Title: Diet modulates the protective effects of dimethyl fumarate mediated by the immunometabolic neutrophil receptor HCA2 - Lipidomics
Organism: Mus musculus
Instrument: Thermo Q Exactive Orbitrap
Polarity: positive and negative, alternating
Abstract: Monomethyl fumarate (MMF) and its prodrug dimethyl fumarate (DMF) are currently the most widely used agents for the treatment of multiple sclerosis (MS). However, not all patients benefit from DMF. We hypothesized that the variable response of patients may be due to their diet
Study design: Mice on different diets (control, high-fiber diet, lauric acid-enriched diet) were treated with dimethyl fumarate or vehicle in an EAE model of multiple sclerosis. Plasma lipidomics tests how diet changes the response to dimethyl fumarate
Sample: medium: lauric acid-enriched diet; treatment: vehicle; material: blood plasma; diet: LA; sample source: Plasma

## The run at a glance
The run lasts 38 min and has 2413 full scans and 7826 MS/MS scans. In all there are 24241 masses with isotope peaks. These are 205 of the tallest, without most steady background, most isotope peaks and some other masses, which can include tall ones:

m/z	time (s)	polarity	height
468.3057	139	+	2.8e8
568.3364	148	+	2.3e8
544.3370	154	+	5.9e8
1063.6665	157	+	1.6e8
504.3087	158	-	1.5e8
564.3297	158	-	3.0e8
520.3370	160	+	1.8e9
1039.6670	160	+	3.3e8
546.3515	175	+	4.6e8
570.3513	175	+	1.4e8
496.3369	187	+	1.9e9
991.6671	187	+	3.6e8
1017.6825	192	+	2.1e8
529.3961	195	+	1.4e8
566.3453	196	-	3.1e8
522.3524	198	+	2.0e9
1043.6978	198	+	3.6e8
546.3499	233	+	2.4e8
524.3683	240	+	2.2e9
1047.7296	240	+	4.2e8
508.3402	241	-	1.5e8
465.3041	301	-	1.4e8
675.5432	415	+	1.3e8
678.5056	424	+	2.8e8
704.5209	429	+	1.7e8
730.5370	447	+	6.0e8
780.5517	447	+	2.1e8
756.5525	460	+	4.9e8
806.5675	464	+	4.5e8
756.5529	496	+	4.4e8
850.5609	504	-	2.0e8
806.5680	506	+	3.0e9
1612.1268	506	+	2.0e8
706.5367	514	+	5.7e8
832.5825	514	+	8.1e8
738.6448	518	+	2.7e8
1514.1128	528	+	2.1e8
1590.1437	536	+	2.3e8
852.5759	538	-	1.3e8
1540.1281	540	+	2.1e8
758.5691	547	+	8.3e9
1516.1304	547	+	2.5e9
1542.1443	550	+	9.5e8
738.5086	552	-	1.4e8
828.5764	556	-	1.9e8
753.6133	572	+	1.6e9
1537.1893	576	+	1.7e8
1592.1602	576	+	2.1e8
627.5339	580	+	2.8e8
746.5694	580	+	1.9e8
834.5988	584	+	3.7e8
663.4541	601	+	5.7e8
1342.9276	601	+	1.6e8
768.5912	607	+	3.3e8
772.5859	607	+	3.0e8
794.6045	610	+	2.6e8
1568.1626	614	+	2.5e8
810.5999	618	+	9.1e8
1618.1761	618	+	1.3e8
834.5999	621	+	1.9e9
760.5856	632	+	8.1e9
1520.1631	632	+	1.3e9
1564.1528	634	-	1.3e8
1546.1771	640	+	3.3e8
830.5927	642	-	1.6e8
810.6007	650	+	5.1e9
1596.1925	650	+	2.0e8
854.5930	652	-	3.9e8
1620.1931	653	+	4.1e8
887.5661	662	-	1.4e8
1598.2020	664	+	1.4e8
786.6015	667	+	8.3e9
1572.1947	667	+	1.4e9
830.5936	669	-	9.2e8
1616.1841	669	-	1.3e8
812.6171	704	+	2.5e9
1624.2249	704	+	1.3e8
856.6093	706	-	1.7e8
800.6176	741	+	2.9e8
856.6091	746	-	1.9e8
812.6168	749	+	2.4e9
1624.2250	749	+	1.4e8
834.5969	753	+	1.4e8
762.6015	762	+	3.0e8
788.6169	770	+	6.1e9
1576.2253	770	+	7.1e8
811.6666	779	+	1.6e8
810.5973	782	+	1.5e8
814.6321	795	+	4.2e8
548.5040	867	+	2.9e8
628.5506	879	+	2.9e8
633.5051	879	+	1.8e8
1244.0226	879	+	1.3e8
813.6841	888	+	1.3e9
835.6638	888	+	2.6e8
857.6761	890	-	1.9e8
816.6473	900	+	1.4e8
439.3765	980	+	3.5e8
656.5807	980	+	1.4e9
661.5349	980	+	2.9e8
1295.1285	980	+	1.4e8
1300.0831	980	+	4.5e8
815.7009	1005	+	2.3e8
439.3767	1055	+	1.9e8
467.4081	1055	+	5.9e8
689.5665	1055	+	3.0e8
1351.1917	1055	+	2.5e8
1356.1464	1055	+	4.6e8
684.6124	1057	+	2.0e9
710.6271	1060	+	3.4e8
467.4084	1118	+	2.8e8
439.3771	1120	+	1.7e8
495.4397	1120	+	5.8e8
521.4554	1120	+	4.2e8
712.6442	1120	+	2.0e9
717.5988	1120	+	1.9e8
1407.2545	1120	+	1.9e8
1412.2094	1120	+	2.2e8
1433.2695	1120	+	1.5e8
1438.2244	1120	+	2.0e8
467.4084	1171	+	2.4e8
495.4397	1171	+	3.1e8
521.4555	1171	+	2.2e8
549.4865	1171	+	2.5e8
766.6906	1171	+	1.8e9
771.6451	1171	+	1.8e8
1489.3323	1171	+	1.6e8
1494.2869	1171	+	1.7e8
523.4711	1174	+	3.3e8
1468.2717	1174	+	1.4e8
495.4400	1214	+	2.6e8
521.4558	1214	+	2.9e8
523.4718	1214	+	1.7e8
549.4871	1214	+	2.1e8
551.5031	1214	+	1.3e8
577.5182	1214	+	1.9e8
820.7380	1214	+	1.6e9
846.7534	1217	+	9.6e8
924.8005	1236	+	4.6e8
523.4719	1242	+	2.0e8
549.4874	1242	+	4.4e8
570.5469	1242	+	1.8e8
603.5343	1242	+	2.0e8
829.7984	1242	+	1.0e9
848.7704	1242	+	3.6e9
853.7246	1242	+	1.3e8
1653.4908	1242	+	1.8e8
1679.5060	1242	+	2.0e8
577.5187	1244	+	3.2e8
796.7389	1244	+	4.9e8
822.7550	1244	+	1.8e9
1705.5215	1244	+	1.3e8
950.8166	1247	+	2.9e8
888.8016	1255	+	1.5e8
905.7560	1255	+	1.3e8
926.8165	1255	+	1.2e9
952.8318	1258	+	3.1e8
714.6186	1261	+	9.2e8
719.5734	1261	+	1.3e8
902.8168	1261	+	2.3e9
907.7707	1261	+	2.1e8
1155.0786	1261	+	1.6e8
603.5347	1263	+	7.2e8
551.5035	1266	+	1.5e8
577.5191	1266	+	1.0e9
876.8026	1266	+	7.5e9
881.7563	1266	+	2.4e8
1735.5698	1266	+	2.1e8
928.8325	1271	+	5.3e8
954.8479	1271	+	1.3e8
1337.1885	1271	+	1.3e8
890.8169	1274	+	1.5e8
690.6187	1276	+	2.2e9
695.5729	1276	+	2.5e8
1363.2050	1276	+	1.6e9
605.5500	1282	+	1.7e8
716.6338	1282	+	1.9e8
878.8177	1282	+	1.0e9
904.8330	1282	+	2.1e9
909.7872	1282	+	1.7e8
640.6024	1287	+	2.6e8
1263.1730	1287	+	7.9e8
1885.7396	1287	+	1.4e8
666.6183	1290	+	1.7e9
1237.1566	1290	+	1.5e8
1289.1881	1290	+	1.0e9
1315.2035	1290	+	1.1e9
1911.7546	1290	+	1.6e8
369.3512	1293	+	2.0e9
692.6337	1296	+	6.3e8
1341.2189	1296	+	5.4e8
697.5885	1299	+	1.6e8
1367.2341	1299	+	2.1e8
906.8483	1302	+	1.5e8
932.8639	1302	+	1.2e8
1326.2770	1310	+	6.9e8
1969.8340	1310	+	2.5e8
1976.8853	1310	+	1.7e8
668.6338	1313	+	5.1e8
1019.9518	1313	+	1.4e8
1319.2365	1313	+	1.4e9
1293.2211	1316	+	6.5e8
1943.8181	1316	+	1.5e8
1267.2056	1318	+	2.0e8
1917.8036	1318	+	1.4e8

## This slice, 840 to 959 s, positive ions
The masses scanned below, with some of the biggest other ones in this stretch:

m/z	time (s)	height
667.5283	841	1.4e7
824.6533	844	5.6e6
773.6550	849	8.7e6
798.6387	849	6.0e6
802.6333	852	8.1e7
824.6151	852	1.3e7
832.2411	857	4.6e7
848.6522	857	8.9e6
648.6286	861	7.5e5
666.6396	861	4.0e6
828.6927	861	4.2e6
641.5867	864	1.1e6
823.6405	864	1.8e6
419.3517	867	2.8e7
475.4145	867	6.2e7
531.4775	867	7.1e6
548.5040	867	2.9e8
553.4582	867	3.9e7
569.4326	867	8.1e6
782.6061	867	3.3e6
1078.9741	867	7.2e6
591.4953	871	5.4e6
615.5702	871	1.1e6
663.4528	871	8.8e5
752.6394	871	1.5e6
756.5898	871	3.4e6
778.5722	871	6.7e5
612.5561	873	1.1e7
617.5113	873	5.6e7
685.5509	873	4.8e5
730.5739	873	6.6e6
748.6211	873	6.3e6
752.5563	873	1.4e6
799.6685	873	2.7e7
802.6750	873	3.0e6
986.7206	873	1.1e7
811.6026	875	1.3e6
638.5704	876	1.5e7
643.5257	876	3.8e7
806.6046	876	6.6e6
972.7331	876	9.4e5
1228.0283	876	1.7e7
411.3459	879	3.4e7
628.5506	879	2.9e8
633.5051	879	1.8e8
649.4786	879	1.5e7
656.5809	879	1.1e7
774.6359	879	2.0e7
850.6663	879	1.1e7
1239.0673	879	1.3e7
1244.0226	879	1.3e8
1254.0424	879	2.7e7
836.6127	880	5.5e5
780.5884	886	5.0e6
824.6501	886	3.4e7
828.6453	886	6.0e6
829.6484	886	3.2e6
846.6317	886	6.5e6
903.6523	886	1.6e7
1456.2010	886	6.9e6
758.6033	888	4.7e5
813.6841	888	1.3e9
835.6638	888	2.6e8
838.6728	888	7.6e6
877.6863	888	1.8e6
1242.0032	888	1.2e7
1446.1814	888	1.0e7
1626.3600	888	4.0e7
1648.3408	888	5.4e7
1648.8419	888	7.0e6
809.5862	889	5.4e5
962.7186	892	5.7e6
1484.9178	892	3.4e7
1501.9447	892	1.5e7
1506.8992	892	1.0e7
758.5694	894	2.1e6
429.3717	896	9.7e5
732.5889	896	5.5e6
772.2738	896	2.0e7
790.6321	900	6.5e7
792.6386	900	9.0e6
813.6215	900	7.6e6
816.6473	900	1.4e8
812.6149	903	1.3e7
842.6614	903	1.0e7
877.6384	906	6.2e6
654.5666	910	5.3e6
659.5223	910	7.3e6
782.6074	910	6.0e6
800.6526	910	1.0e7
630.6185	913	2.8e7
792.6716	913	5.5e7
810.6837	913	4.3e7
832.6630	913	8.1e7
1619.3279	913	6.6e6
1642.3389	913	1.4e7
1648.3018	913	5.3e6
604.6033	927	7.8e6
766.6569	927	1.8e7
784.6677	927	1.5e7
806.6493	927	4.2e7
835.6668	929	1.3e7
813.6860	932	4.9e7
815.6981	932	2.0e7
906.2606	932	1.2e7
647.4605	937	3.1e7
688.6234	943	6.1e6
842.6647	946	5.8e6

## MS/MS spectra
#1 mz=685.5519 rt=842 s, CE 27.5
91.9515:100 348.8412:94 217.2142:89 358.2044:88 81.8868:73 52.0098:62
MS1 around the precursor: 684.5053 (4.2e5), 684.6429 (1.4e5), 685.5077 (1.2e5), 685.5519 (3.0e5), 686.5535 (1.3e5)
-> Tentative composition C42H78KO4+. This ion alone may not settle the call. Some main peaks are unassigned, so the spectrum may be mixed.

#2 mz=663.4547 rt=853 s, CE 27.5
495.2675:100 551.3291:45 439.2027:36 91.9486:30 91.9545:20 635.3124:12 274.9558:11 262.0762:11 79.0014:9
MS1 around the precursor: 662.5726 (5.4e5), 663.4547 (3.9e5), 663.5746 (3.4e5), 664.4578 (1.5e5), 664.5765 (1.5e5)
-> [M+H]+ of C42H63O4P; probably Tris(2,4-di-tert-butylphenyl)phosphate, CC(C)(C)c1ccc(OP(=O)(Oc2ccc(C(C)(C)C)cc2C(C)(C)C)Oc2ccc(C(C)(C)C)cc2C(C)(C)C)c(C(C)(C)C)c1 or a near isomer.
Possible structures for C42H63O4P [M+H]+ (probability): Tris(2,4-di-tert-butylphenyl)phosphate, CC(C)(C)c1ccc(OP(=O)(Oc2ccc(C(C)(C)C)cc2C(C)(C)C)Oc2ccc(C(C)(C)C)cc2C(C)(C)C)c(C(C)(C)C)c1, p=37%; tris(3,5-ditert-butylphenyl) phosphate, CC(C)(C)c1cc(OP(=O)(Oc2cc(C(C)(C)C)cc(C(C)(C)C)c2)Oc2cc(C(C)(C)C)cc(C(C)(C)C)c2)cc(C(C)(C)C)c1, p=7%; other, p=56%
Assigned peaks: m/z 439.2027 C26H32O4P+; m/z 495.2675 C30H40O4P+; m/z 551.3291 C34H48O4P+

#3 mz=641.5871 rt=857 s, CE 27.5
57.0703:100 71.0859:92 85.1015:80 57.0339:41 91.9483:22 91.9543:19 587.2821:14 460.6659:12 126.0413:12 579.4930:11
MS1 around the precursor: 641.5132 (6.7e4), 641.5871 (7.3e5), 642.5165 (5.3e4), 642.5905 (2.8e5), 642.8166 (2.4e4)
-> Tentative formulas, best first: C43H77O3+ 0.73. The first would be C43H76O3 as [M+H]+. Assuming C43H77O3+: assigned product ions: 85.1015 C6H13+, 71.0859 C5H11+, 57.0703 C4H9+, 57.0339 C3H5O+. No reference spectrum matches.

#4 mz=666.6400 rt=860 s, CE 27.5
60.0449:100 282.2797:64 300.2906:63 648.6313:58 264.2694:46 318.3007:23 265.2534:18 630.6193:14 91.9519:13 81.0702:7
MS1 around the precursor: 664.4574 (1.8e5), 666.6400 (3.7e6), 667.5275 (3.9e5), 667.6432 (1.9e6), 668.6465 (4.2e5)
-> C42H84NO4+; most likely C42H83NO4 as [M+H]+. No structure assigned. Class: Sphingolipids.
Assigned peaks: m/z 60.0449 C2H6NO+; m/z 81.0702 C6H9+; m/z 264.2694 C18H34N+; m/z 265.2534 C18H33O+; m/z 282.2797 C18H36NO+; m/z 300.2906 C18H38NO2+; m/z 318.3007 C18H40NO3+; m/z 630.6193 C42H80NO2+ (2 H2O lost); m/z 648.6313 C42H82NO3+ (H2O lost)

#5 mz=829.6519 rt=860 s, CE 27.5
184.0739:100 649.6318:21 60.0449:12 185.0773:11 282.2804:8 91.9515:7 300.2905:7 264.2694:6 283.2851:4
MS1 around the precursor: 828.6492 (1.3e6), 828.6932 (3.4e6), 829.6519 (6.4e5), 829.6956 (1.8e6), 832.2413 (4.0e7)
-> Tentative composition C47H91NO8P+. The spectrum may be mixed.

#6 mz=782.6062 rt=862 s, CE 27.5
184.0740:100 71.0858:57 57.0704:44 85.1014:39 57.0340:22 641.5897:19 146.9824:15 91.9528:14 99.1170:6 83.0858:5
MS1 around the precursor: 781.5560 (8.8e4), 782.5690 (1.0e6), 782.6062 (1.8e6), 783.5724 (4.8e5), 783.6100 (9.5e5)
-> Tentative composition C45H85NO7P+. The call may need more than this one scan.
Assigned peaks: m/z 57.0340 C3H5O+; m/z 57.0704 C4H9+; m/z 71.0858 C5H11+; m/z 83.0858 C6H11+; m/z 85.1014 C6H13+; m/z 99.1170 C7H15+; m/z 184.0740 C5H15NO4P+; m/z 641.5897 C43H77O3+

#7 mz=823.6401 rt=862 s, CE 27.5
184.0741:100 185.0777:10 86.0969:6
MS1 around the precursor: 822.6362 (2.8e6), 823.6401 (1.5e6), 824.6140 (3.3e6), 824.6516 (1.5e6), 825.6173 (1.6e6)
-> Likely the lipid PC O-40:5 (C48H88NO7P, [M+H]+). What was isolated is the M+1 isotope of that ion.

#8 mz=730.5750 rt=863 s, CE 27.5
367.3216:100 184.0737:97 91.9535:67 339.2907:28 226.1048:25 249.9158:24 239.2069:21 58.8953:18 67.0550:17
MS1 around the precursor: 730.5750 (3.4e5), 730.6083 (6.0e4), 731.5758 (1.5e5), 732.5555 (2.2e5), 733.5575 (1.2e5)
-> Composition C41H81NO7P+; not identified further. Class: Glycerophospholipids.
Assigned peaks: m/z 67.0550 C5H7+; m/z 184.0737 C5H15NO4P+; m/z 339.2907 C21H39O3+; m/z 367.3216 C23H43O3+

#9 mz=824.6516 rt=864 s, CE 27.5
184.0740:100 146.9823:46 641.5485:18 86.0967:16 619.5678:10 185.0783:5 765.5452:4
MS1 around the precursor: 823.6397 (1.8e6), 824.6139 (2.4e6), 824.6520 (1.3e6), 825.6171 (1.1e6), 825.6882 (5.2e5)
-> Tentative composition C48H91NO7P+. The call may need more than this one scan. The spectrum may be mixed.
Assigned peaks: m/z 86.0967 C5H12N+; m/z 184.0740 C5H15NO4P+; m/z 619.5678 C40H75O4+; m/z 641.5485 C42H73O4+

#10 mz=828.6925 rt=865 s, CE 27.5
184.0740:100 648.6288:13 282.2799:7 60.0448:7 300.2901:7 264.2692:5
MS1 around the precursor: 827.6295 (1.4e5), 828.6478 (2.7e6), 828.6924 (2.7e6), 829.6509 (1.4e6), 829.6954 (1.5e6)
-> Mass differences fit C6H12O6 to 648.6288. Low-mass fragments fit 60.0448 C2H6NO+. No confident formula. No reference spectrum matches.

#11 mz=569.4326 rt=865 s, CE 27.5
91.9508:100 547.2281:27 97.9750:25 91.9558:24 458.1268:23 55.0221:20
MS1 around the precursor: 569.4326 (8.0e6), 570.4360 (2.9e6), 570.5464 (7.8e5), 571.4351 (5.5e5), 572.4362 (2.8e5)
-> Composition C35H62KO3+; not identified further. This ion alone may not settle the call. Some main peaks are unassigned, so the spectrum may be mixed.

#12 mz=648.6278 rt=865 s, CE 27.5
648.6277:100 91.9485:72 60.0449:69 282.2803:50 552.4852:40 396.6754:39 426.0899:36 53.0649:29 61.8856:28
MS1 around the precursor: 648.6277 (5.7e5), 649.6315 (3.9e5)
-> Composition C42H82NO3+; not identified further. This scan alone may not settle the call. Some main peaks are unassigned, so the spectrum may be mixed.

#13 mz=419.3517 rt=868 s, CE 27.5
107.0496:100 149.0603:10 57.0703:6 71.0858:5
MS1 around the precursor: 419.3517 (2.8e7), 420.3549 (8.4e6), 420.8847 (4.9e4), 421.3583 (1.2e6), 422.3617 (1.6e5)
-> Composition C27H47O3+; not identified further. Class: Fatty Acyls.
Assigned peaks: m/z 57.0703 C4H9+; m/z 71.0858 C5H11+; m/z 107.0496 C7H7O+; m/z 149.0603 C9H9O2+

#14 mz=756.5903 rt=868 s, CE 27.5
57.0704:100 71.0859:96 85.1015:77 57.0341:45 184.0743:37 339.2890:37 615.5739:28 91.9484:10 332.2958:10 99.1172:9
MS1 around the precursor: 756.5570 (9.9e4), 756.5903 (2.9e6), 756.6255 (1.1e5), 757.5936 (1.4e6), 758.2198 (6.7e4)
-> Composition C43H83NO7P+; not identified further. Class: Glycerophospholipids. This scan alone may not settle the call.
Assigned peaks: m/z 57.0341 C3H5O+; m/z 57.0704 C4H9+; m/z 71.0859 C5H11+; m/z 85.1015 C6H13+; m/z 99.1172 C7H15+; m/z 184.0743 C5H15NO4P+; m/z 332.2958 C22H38NO+; m/z 339.2890 C21H39O3+; m/z 615.5739 C41H75O3+

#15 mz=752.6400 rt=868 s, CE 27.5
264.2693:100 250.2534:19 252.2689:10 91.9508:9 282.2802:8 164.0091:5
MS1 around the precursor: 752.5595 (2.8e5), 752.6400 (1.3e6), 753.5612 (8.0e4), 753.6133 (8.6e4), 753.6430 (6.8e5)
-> Lipid HexCer 39:1;O2 (C45H87NO8, [M+H-H2O]+); chains and positions are not fixed.
Assigned peaks: m/z 250.2534 C17H32N+; m/z 252.2689 C17H34N+; m/z 264.2693 C18H34N+; m/z 282.2802 C18H36NO+

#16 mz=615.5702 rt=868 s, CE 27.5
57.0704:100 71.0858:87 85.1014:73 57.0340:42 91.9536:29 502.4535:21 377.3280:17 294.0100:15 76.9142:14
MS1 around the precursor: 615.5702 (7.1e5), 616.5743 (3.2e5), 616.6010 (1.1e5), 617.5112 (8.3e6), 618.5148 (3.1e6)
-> Tentative formulas, best first: C41H75O3+ 0.60. The first would be C41H74O3 as [M+H]+. Assuming C41H75O3+: fragment formulas: 85.1014 C6H13+, 71.0858 C5H11+, 57.0704 C4H9+, 57.0340 C3H5O+. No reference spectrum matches.

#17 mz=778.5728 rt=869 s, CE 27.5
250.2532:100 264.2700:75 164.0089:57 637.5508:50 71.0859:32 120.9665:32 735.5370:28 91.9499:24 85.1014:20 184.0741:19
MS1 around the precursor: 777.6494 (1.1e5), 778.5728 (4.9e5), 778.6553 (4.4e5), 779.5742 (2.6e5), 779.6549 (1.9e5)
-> Tentative composition C43H82NNaO7P+. Class: Glycerophospholipids. This ion alone may not settle the call.
Assigned peaks: m/z 71.0859 C5H11+; m/z 85.1014 C6H13+; m/z 164.0089 C2H8NNaO4P+; m/z 264.2700 C18H34N+; m/z 735.5370 C41H77NaO7P+ (C2H5N lost)

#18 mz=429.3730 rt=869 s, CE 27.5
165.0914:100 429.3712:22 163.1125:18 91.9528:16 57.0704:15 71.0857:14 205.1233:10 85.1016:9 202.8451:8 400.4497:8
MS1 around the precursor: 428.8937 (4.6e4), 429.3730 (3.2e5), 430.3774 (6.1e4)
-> Tentative composition C29H49O2+.
Possible structures (probability): Cc1c(C)c2c(c(C)c1O)CCC(C)(C=CCC(C)CCCC(C)CCCC(C)C)O2 as [M+H]+, p=20%; 13-hydroxy-alpha-tocopherol, Cc1c(C)c2c(c(C)c1O)CCC(C)(CCCC(C)CCCC(C)CCCC(C)CO)O2 as [M+H-H2O]+, p=4%; Cc1c(C)c2c(c(C)c1O)CCC(C)(CCCC(C)CCCC(C)CCCC(C)(C)O)O2 as [M+H-H2O]+, p=3%; Cc1c(C)c2c(c(C)c1O)CCC(C)(CCCC(C)CCCC(C)CCC1CC1C)O2 as [M+H]+, p=3%; other, p=70%
Assigned peaks: m/z 57.0704 C4H9+; m/z 71.0857 C5H11+; m/z 85.1016 C6H13+; m/z 163.1125 C11H15O+; m/z 165.0914 C10H13O2+; m/z 205.1233 C13H17O2+; m/z 429.3712 precursor

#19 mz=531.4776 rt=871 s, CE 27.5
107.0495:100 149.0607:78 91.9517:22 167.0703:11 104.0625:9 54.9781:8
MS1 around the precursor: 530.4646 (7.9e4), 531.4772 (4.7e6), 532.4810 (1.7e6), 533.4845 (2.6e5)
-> Comes out with scan 11, and together they fit one molecule, C35H62O3, as [M+K]+ there and [M+H]+ here. [M+H]+ of C35H62O3; probably Irganox 1076, CCCCCCCCCCCCCCCCCCOC(=O)CCc1cc(C(C)(C)C)c(O)c(C(C)(C)C)c1 or a near isomer. Class: Fatty Acyls.
Assigned peaks: m/z 107.0495 C7H7O+; m/z 149.0607 C9H9O2+; m/z 167.0703 C9H11O3+

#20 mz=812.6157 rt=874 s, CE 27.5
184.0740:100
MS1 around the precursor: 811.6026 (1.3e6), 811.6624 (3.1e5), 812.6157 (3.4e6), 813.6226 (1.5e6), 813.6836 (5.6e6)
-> Level 3: PC 38:3 | C46H86NO8P | [M+H]+.
Assigned peaks: m/z 184.0740 C5H15NO4P+

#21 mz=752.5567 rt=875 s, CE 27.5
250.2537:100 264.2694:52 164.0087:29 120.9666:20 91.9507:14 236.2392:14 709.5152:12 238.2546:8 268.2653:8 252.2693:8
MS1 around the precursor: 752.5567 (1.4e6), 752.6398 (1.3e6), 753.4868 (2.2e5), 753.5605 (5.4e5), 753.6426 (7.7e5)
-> Likely the lipid PE O-36:2 (C41H80NO7P, [M+Na]+). This scan alone may not settle the call.
Assigned peaks: m/z 164.0087 C2H8NNaO4P+; m/z 236.2392 C16H30N+; m/z 238.2546 C16H32N+; m/z 250.2537 C17H32N+; m/z 252.2693 C17H34N+; m/z 264.2694 C18H34N+; m/z 268.2653 C17H34NO+; m/z 709.5152 C39H75NaO7P+ (C2H5N lost)

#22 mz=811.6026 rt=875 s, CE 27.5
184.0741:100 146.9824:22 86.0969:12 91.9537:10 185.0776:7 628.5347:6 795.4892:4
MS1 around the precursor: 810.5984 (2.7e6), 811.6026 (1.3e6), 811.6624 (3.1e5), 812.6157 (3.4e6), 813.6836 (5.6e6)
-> Likely the lipid PC 38:4 (C46H84NO8P, [M+H]+). What was isolated is the M+1 isotope of that ion.

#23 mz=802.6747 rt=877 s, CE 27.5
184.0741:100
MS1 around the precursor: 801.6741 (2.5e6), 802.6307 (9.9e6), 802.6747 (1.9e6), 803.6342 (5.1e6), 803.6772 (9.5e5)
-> Likely the lipid PC O-38:1 (C46H92NO7P, [M+H]+). This scan alone may not settle the call. The spectrum may be mixed.
Assigned peaks: m/z 184.0741 C5H15NO4P+

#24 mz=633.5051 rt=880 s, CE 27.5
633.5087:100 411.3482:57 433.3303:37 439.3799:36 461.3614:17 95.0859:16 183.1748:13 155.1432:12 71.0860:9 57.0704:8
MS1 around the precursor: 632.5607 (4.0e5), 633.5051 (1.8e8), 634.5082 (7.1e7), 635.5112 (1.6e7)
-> Tentative composition C37H70NaO6+.
Assigned peaks: m/z 57.0704 C4H9+; m/z 71.0860 C5H11+; m/z 95.0859 C7H11+; m/z 155.1432 C10H19O+; m/z 183.1748 C12H23O+; m/z 433.3303 C25H46NaO4+; m/z 461.3614 C27H50NaO4+; m/z 633.5087 precursor

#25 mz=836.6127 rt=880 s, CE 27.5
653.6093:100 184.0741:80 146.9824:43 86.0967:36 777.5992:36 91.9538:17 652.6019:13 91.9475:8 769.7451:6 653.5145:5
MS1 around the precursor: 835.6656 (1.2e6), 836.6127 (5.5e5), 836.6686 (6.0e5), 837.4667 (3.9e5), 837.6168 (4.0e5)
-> Tentative composition C48H85NO8P+. What was isolated is the M+2 isotope of that ion. The spectrum may be mixed.

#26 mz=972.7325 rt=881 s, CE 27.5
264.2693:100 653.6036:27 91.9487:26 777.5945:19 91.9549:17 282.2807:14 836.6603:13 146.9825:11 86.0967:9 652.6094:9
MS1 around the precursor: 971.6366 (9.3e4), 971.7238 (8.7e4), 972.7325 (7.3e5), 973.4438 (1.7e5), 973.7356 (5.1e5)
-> Lipid Hex2Cer 42:2;O2 (C54H101NO13, [M+H]+); chains and positions are not fixed.
Assigned peaks: m/z 86.0967 C5H12N+; m/z 264.2693 C18H34N+; m/z 282.2807 C18H36NO+; m/z 836.6603 C49H90NO9+

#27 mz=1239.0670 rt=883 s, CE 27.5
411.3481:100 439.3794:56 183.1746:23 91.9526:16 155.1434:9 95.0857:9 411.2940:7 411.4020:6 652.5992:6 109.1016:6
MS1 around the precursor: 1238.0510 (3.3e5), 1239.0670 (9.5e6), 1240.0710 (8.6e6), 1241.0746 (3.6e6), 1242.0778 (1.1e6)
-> Appears at about the same time as scan 24, and together they fit one molecule, C37H70O6, as [M+Na]+ there and [2M+NH4]+ here. That would make the ion C74H144NO12+.
Assigned peaks: m/z 95.0857 C7H11+; m/z 109.1016 C8H13+; m/z 155.1434 C10H19O+; m/z 183.1746 C12H23O+; m/z 411.3481 C25H47O4+; m/z 411.4020 C30H51+; m/z 439.3794 C27H51O4+

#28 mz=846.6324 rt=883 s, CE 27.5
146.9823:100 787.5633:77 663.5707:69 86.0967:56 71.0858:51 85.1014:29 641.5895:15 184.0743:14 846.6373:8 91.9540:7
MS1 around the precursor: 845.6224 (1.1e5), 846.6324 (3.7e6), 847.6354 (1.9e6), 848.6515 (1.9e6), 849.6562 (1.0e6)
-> C48H90NNaO7P+; most likely C48H90NO7P as [M+Na]+. No structure assigned. Class: Glycerophospholipids.
Assigned peaks: m/z 71.0858 C5H11+; m/z 85.1014 C6H13+; m/z 86.0967 C5H12N+; m/z 146.9823 C2H5NaO4P+; m/z 787.5633 C45H81NaO7P+ (C3H9N lost); m/z 846.6373 precursor

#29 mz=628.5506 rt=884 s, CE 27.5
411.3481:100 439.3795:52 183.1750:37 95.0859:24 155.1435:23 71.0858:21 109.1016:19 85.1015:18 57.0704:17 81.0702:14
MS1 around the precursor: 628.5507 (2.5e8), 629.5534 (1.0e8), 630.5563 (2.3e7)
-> Elutes with scan 24, and together they fit one molecule, C37H70O6, as [M+Na]+ there and [M+NH4]+ here. triacylglycerol; TG 34:0; C37H70O6; [M+NH4]+.
Assigned peaks: m/z 57.0704 C4H9+; m/z 71.0858 C5H11+; m/z 81.0702 C6H9+; m/z 85.1015 C6H13+; m/z 95.0859 C7H11+; m/z 109.1016 C8H13+; m/z 155.1435 C10H19O+; m/z 183.1750 C12H23O+; m/z 411.3481 C25H47O4+; m/z 439.3795 C27H51O4+

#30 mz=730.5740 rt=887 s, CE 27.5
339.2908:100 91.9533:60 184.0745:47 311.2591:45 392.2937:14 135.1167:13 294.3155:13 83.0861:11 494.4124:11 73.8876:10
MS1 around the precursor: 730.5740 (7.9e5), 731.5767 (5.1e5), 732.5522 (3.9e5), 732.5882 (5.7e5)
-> Appears at about the same time as scan 21, and the two masses fit one molecule, C41H80NO7P, as [M+Na]+ there and [M+H]+ here. The ion is then C41H81NO7P+.
Assigned peaks: m/z 83.0861 C6H11+; m/z 135.1167 C10H15+; m/z 184.0745 C5H15NO4P+; m/z 294.3155 C20H40N+; m/z 311.2591 C19H35O3+; m/z 339.2908 C21H39O3+

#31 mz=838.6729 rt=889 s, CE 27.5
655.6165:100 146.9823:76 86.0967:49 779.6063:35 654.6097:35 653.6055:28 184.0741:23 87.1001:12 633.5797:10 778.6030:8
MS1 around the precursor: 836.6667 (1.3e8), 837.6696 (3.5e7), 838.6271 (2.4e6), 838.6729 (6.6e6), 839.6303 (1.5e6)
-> Composition C46H94N3NaO6P+; not identified further. This ion alone may not settle the call.
Assigned peaks: m/z 86.0967 C5H12N+; m/z 146.9823 C2H5NaO4P+; m/z 779.6063 C43H85N2NaO6P+ (C3H9N lost)

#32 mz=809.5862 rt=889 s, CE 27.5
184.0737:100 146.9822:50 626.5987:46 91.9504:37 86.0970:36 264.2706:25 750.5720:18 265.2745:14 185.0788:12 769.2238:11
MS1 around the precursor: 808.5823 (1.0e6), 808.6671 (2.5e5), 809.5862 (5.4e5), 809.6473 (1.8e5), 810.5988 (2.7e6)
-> Tentative composition C46H83NO8P+. What was isolated is the M+1 isotope of that ion.

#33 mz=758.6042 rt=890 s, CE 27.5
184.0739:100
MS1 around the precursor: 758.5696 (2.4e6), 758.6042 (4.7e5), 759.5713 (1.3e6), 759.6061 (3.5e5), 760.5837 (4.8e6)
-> Tentative composition C43H85NO7P+. The spectrum may be mixed.
Assigned peaks: m/z 184.0739 C5H15NO4P+

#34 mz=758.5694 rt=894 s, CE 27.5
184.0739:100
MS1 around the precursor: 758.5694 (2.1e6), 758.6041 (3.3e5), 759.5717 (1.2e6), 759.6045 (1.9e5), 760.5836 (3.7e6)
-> C42H81NO8P+; most likely C42H80NO8P as [M+H]+. No structure assigned. Class: Glycerophospholipids.
Assigned peaks: m/z 184.0739 C5H15NO4P+

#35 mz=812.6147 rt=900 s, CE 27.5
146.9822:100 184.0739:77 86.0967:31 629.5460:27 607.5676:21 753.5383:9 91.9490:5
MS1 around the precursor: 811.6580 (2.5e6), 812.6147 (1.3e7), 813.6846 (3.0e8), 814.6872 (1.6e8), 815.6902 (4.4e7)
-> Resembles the [M+Na]+ spectrum of PC 34:1 (m/z 782.5670); the precursor differs by +C2H6. 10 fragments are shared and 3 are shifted. Likely C44H88NO8P, observed as [M+Na]+. The scaffold is a hypothesis.
Assigned peaks: m/z 86.0967 C5H12N+; m/z 146.9822 C2H5NaO4P+; m/z 753.5383 C41H79NaO8P+ (C3H9N lost)

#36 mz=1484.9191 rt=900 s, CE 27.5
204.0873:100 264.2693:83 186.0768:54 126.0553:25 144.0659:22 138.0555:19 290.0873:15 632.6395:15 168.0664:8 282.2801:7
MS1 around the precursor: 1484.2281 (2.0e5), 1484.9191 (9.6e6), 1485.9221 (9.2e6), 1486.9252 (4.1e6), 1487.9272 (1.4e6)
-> [M+H]+ of C73H133N3O27; a weak lead is CCCCCCCCCCCCCC=CC(O)C(COC1OC(CO)C(OC2OC(CO)C(OC3OC(CO)C(O)C(O)C3NC(C)=O)C(OC3(C(=O)O)CC(O)C(NC(=O)CO)C(C(O)C(O)CO)O3)C2O)C(O)C1O)NC(=O)CCCCCCCCCCCCCCCCCCCCCCC or something close to it. Class: Sphingolipids.
Assigned peaks: m/z 126.0553 C6H8NO2+; m/z 138.0555 C7H8NO2+; m/z 144.0659 C6H10NO3+; m/z 168.0664 C8H10NO3+; m/z 186.0768 C8H12NO4+; m/z 204.0873 C8H14NO5+; m/z 264.2693 C18H34N+; m/z 282.2801 C18H36NO+; m/z 290.0873 C11H16NO8+

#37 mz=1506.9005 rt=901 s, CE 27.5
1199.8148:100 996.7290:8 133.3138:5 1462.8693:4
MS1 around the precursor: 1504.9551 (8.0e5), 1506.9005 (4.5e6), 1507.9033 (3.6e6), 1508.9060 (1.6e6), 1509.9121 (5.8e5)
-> Comes out with scan 36, and the two masses fit one molecule, C73H133N3O27, as [M+H]+ there and [M+Na]+ here. The ion is then C73H133N3NaO27+.
Possible structures for C73H133N3O27 [M+Na]+ (probability): CCCCCCCCCCCCCC=CC(O)C(COC1OC(CO)C(OC2OC(CO)C(OC3OC(CO)C(O)C(O)C3NC(C)=O)C(OC3(C(=O)O)CC(O)C(NC(=O)CO)C(C(O)C(O)CO)O3)C2O)C(O)C1O)NC(=O)CCCCCCCCCCCCCCCCCCCCCCC, p=15%; other, p=85%

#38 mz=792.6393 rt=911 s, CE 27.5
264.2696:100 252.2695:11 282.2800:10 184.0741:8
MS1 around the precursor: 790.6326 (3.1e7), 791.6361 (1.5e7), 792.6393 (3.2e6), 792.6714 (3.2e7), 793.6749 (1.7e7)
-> Tentative composition C44H89NO8P+. What was isolated is the M+2 isotope of that ion. The spectrum may be mixed.

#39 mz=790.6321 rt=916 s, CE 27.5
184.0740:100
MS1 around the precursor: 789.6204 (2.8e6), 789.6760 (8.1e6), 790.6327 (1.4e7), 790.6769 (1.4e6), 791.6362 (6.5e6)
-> This mass peaks at the same time as that of scan 35, and together they fit one molecule, C44H88NO8P, as [M+Na]+ there and [M+H]+ here. Fragments are those of a phosphatidylcholine. Mass fits PC 36:0, C44H88NO8P, as [M+H]+.
Assigned peaks: m/z 184.0740 C5H15NO4P+

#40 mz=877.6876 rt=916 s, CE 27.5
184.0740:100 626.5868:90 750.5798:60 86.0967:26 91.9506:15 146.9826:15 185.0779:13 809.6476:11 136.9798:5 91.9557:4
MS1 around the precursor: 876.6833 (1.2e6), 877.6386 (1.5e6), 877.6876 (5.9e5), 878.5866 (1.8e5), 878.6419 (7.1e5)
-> Likely the lipid PC O-44:6 (C52H94NO7P, [M+H]+). What was isolated is the M+1 isotope of that ion. The spectrum may be mixed.

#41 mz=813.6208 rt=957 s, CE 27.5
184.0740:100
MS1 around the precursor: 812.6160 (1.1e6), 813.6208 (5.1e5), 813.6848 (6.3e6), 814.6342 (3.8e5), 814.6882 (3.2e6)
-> Likely the lipid PC 38:3 (C46H86NO8P, [M+H]+). What was isolated is the M+1 isotope of that ion. The spectrum may be mixed.

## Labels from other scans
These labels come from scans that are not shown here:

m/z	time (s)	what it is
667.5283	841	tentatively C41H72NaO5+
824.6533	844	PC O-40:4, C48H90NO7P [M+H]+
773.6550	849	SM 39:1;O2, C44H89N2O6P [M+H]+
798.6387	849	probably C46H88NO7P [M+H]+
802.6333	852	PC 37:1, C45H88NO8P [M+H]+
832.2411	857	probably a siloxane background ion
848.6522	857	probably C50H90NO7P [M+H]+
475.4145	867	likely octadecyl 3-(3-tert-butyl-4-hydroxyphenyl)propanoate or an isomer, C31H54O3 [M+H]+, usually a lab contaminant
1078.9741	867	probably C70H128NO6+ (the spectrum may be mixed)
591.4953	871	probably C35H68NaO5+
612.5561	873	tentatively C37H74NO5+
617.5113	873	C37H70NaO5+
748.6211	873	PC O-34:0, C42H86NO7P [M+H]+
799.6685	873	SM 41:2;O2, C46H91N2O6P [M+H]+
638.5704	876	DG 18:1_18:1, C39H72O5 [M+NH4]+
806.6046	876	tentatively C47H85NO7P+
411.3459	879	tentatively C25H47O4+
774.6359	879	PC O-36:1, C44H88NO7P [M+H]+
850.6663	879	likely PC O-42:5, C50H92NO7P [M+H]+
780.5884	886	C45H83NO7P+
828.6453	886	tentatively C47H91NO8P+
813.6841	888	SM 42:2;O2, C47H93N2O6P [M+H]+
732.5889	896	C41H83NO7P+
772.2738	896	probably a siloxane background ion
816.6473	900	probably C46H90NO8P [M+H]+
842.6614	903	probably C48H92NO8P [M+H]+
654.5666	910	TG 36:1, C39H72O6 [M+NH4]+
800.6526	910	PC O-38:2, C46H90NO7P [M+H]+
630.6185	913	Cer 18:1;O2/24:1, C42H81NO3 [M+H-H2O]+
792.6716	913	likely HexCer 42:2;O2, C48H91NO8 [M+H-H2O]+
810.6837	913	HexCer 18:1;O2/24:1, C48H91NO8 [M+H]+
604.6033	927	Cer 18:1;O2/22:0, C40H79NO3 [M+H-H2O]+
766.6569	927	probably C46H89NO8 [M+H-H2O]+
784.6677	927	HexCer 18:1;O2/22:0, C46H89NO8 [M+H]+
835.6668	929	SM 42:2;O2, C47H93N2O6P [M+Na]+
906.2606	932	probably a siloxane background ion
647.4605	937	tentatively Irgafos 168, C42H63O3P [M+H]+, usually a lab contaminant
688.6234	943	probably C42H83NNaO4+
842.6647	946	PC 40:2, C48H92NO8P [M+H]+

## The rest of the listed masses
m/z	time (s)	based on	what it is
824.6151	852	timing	probably [M+Na]+ of the molecule that gives 802.6333 (PC 37:1)
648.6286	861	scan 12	probably C42H82NO3+ (the spectrum may be mixed)
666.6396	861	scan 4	probably C42H83NO4 [M+H]+
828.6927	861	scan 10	unknown
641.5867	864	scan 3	unknown
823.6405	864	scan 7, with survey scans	probably an isotope peak of 822.6377
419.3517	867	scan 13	C27H47O3+
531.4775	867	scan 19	likely Irganox 1076 or an isomer, C35H62O3 [M+H]+, usually a lab contaminant
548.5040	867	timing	probably [M+NH4]+ of the molecule that gives 531.4775 (likely Irganox 1076 or an isomer), usually a lab contaminant
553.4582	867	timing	probably [M+Na]+ of the molecule that gives 531.4775 (likely Irganox 1076 or an isomer), usually a lab contaminant
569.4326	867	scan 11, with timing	probably [M+K]+ of the molecule that gives 531.4775 (likely Irganox 1076 or an isomer), usually a lab contaminant
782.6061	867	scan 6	tentatively C45H85NO7P+
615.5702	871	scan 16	unknown
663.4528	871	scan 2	likely Tris(2,4-di-tert-butylphenyl)phosphate or an isomer, C42H63O4P [M+H]+, usually a lab contaminant
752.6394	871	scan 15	HexCer 39:1;O2, C45H87NO8 [M+H-H2O]+
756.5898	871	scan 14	probably C43H83NO7P+
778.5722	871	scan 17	tentatively C43H82NNaO7P+
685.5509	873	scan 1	tentatively C42H78KO4+ (the spectrum may be mixed)
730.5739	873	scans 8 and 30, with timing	probably [M+H]+ of the molecule that gives 752.5563 (likely PE O-36:2)
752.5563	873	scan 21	likely PE O-36:2, C41H80NO7P [M+Na]+
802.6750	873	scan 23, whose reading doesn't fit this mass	unknown
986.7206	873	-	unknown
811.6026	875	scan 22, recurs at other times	perhaps an isotope peak of C46H85NO8P+ (perhaps background, or a peak's tail)
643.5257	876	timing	probably [M+Na]+ of the molecule that gives 638.5704 (DG 18:1_18:1)
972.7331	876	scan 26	Hex2Cer 42:2;O2, C54H101NO13 [M+H]+
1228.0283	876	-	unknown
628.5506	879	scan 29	TG 34:0, C37H70O6 [M+NH4]+
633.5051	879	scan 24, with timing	probably [M+Na]+ of the molecule that gives 628.5506 (TG 34:0)
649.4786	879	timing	probably [M+K]+ of the molecule that gives 628.5506 (TG 34:0)
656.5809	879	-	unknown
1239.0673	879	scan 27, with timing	probably [2M+NH4]+ of the molecule that gives 628.5506 (TG 34:0)
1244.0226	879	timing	probably [2M+Na]+ of the molecule that gives 628.5506 (TG 34:0)
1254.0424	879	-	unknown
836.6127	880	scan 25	perhaps an isotope peak of C48H85NO8P+
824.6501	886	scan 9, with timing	probably [M+H]+ of the molecule that gives 846.6317 (C48H90NO7P)
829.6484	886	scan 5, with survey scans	probably an isotope peak of 828.6453
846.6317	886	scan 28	probably C48H90NO7P [M+Na]+
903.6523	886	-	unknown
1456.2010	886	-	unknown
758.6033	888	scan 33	tentatively C43H85NO7P+ (the spectrum may be mixed)
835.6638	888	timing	probably [M+Na]+ of the molecule that gives 813.6841 (SM 42:2;O2)
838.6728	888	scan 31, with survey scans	probably an isotope peak of 835.6638, and not the ion that its scan alone suggests
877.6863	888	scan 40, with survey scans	probably an isotope peak of 876.6814
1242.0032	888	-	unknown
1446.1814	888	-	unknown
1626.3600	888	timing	probably [2M+H]+ of the molecule that gives 813.6841 (SM 42:2;O2)
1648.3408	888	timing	probably [2M+Na]+ of the molecule that gives 813.6841 (SM 42:2;O2)
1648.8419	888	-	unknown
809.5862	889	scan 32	perhaps an isotope peak of C46H83NO8P+
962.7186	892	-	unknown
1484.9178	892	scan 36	tentatively CCCCCCCCCCCCCC=CC(O)C(COC1OC(CO)C(OC2OC(CO)C(OC3OC(CO)C(O)C(O)C3NC(C)=O)C(OC3(C(=O)O)CC(O)C(NC(=O)CO)C(C(O)C(O)CO)O3)C2O)C(O)C1O)NC(=O)CCCCCCCCCCCCCCCCCCCCCCC or an isomer, C73H133N3O27 [M+H]+
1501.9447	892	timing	probably [M+NH4]+ of the molecule that gives 1484.9178 (C73H133N3O27)
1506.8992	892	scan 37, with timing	probably [M+Na]+ of the molecule that gives 1484.9178 (C73H133N3O27)
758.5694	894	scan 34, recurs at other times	probably C42H80NO8P [M+H]+ (perhaps background, or a peak's tail)
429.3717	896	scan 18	tentatively C29H49O2+
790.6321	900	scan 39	PC 36:0, C44H88NO8P [M+H]+
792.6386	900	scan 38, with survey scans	probably an isotope peak of 790.6321
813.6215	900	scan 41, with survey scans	probably an isotope peak of 812.6149
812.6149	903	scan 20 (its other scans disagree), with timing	PC 38:3, C46H86NO8P [M+H]+, though it may just be [M+Na]+ of the molecule that gives 790.6321 (PC 36:0)
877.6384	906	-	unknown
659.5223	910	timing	probably [M+Na]+ of the molecule that gives 654.5666 (TG 36:1)
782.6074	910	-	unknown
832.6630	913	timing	probably [M+Na]+ of the molecule that gives 810.6837 (HexCer 18:1;O2/24:1)
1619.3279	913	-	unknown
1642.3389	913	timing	probably [2M+Na]+ of the molecule that gives 810.6837 (HexCer 18:1;O2/24:1)
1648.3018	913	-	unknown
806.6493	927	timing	probably [M+Na]+ of the molecule that gives 784.6677 (HexCer 18:1;O2/22:0)
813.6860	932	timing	probably [M+H]+ of the molecule that gives 835.6668 (SM 42:2;O2)
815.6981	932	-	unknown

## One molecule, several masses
- At 852 s, 2 masses probably come from one molecule, PC 37:1 (C45H88NO8P): 802.6333 [M+H]+ and 824.6151 [M+Na]+.
- At 867 s, 4 masses probably come from one molecule, likely Irganox 1076 or an isomer (C35H62O3), usually a lab contaminant: 531.4775 [M+H]+, 553.4582 [M+Na]+, 548.5040 [M+NH4]+ and 569.4326 [M+K]+.
- At 873 s, 2 masses probably come from one molecule, likely PE O-36:2 (C41H80NO7P): 752.5563 [M+Na]+ and 730.5739 [M+H]+.
- At 876 s, 2 masses probably come from one molecule, DG 18:1_18:1 (C39H72O5): 638.5704 [M+NH4]+ and 643.5257 [M+Na]+.
- At 879 s, 5 masses probably come from one molecule, TG 34:0 (C37H70O6): 628.5506 [M+NH4]+, 633.5051 [M+Na]+, 649.4786 [M+K]+, 1244.0226 [2M+Na]+ and 1239.0673 [2M+NH4]+.
- At 886 s, 2 masses probably come from one molecule, C48H90NO7P: 846.6317 [M+Na]+ and 824.6501 [M+H]+.
- At 888 s, 4 masses probably come from one molecule, SM 42:2;O2 (C47H93N2O6P): 813.6841 [M+H]+, 835.6638 [M+Na]+, 1626.3600 [2M+H]+ and 1648.3408 [2M+Na]+.
- At 892 s, 3 masses probably come from one molecule, tentatively CCCCCCCCCCCCCC=CC(O)C(COC1OC(CO)C(OC2OC(CO)C(OC3OC(CO)C(O)C(O)C3NC(C)=O)C(OC3(C(=O)O)CC(O)C(NC(=O)CO)C(C(O)C(O)CO)O3)C2O)C(O)C1O)NC(=O)CCCCCCCCCCCCCCCCCCCCCCC or an isomer (C73H133N3O27): 1484.9178 [M+H]+, 1506.8992 [M+Na]+ and 1501.9447 [M+NH4]+.
- At 910 s, 2 masses probably come from one molecule, TG 36:1 (C39H72O6): 654.5666 [M+NH4]+ and 659.5223 [M+Na]+.
- At 913 s, 3 masses probably come from one molecule, HexCer 18:1;O2/24:1 (C48H91NO8): 810.6837 [M+H]+, 832.6630 [M+Na]+ and 1642.3389 [2M+Na]+.
- At 927 s, 2 masses probably come from one molecule, HexCer 18:1;O2/22:0 (C46H89NO8): 784.6677 [M+H]+ and 806.6493 [M+Na]+.
- At 929 s, 2 masses probably come from one molecule, SM 42:2;O2 (C47H93N2O6P): 835.6668 [M+Na]+ and 813.6860 [M+H]+.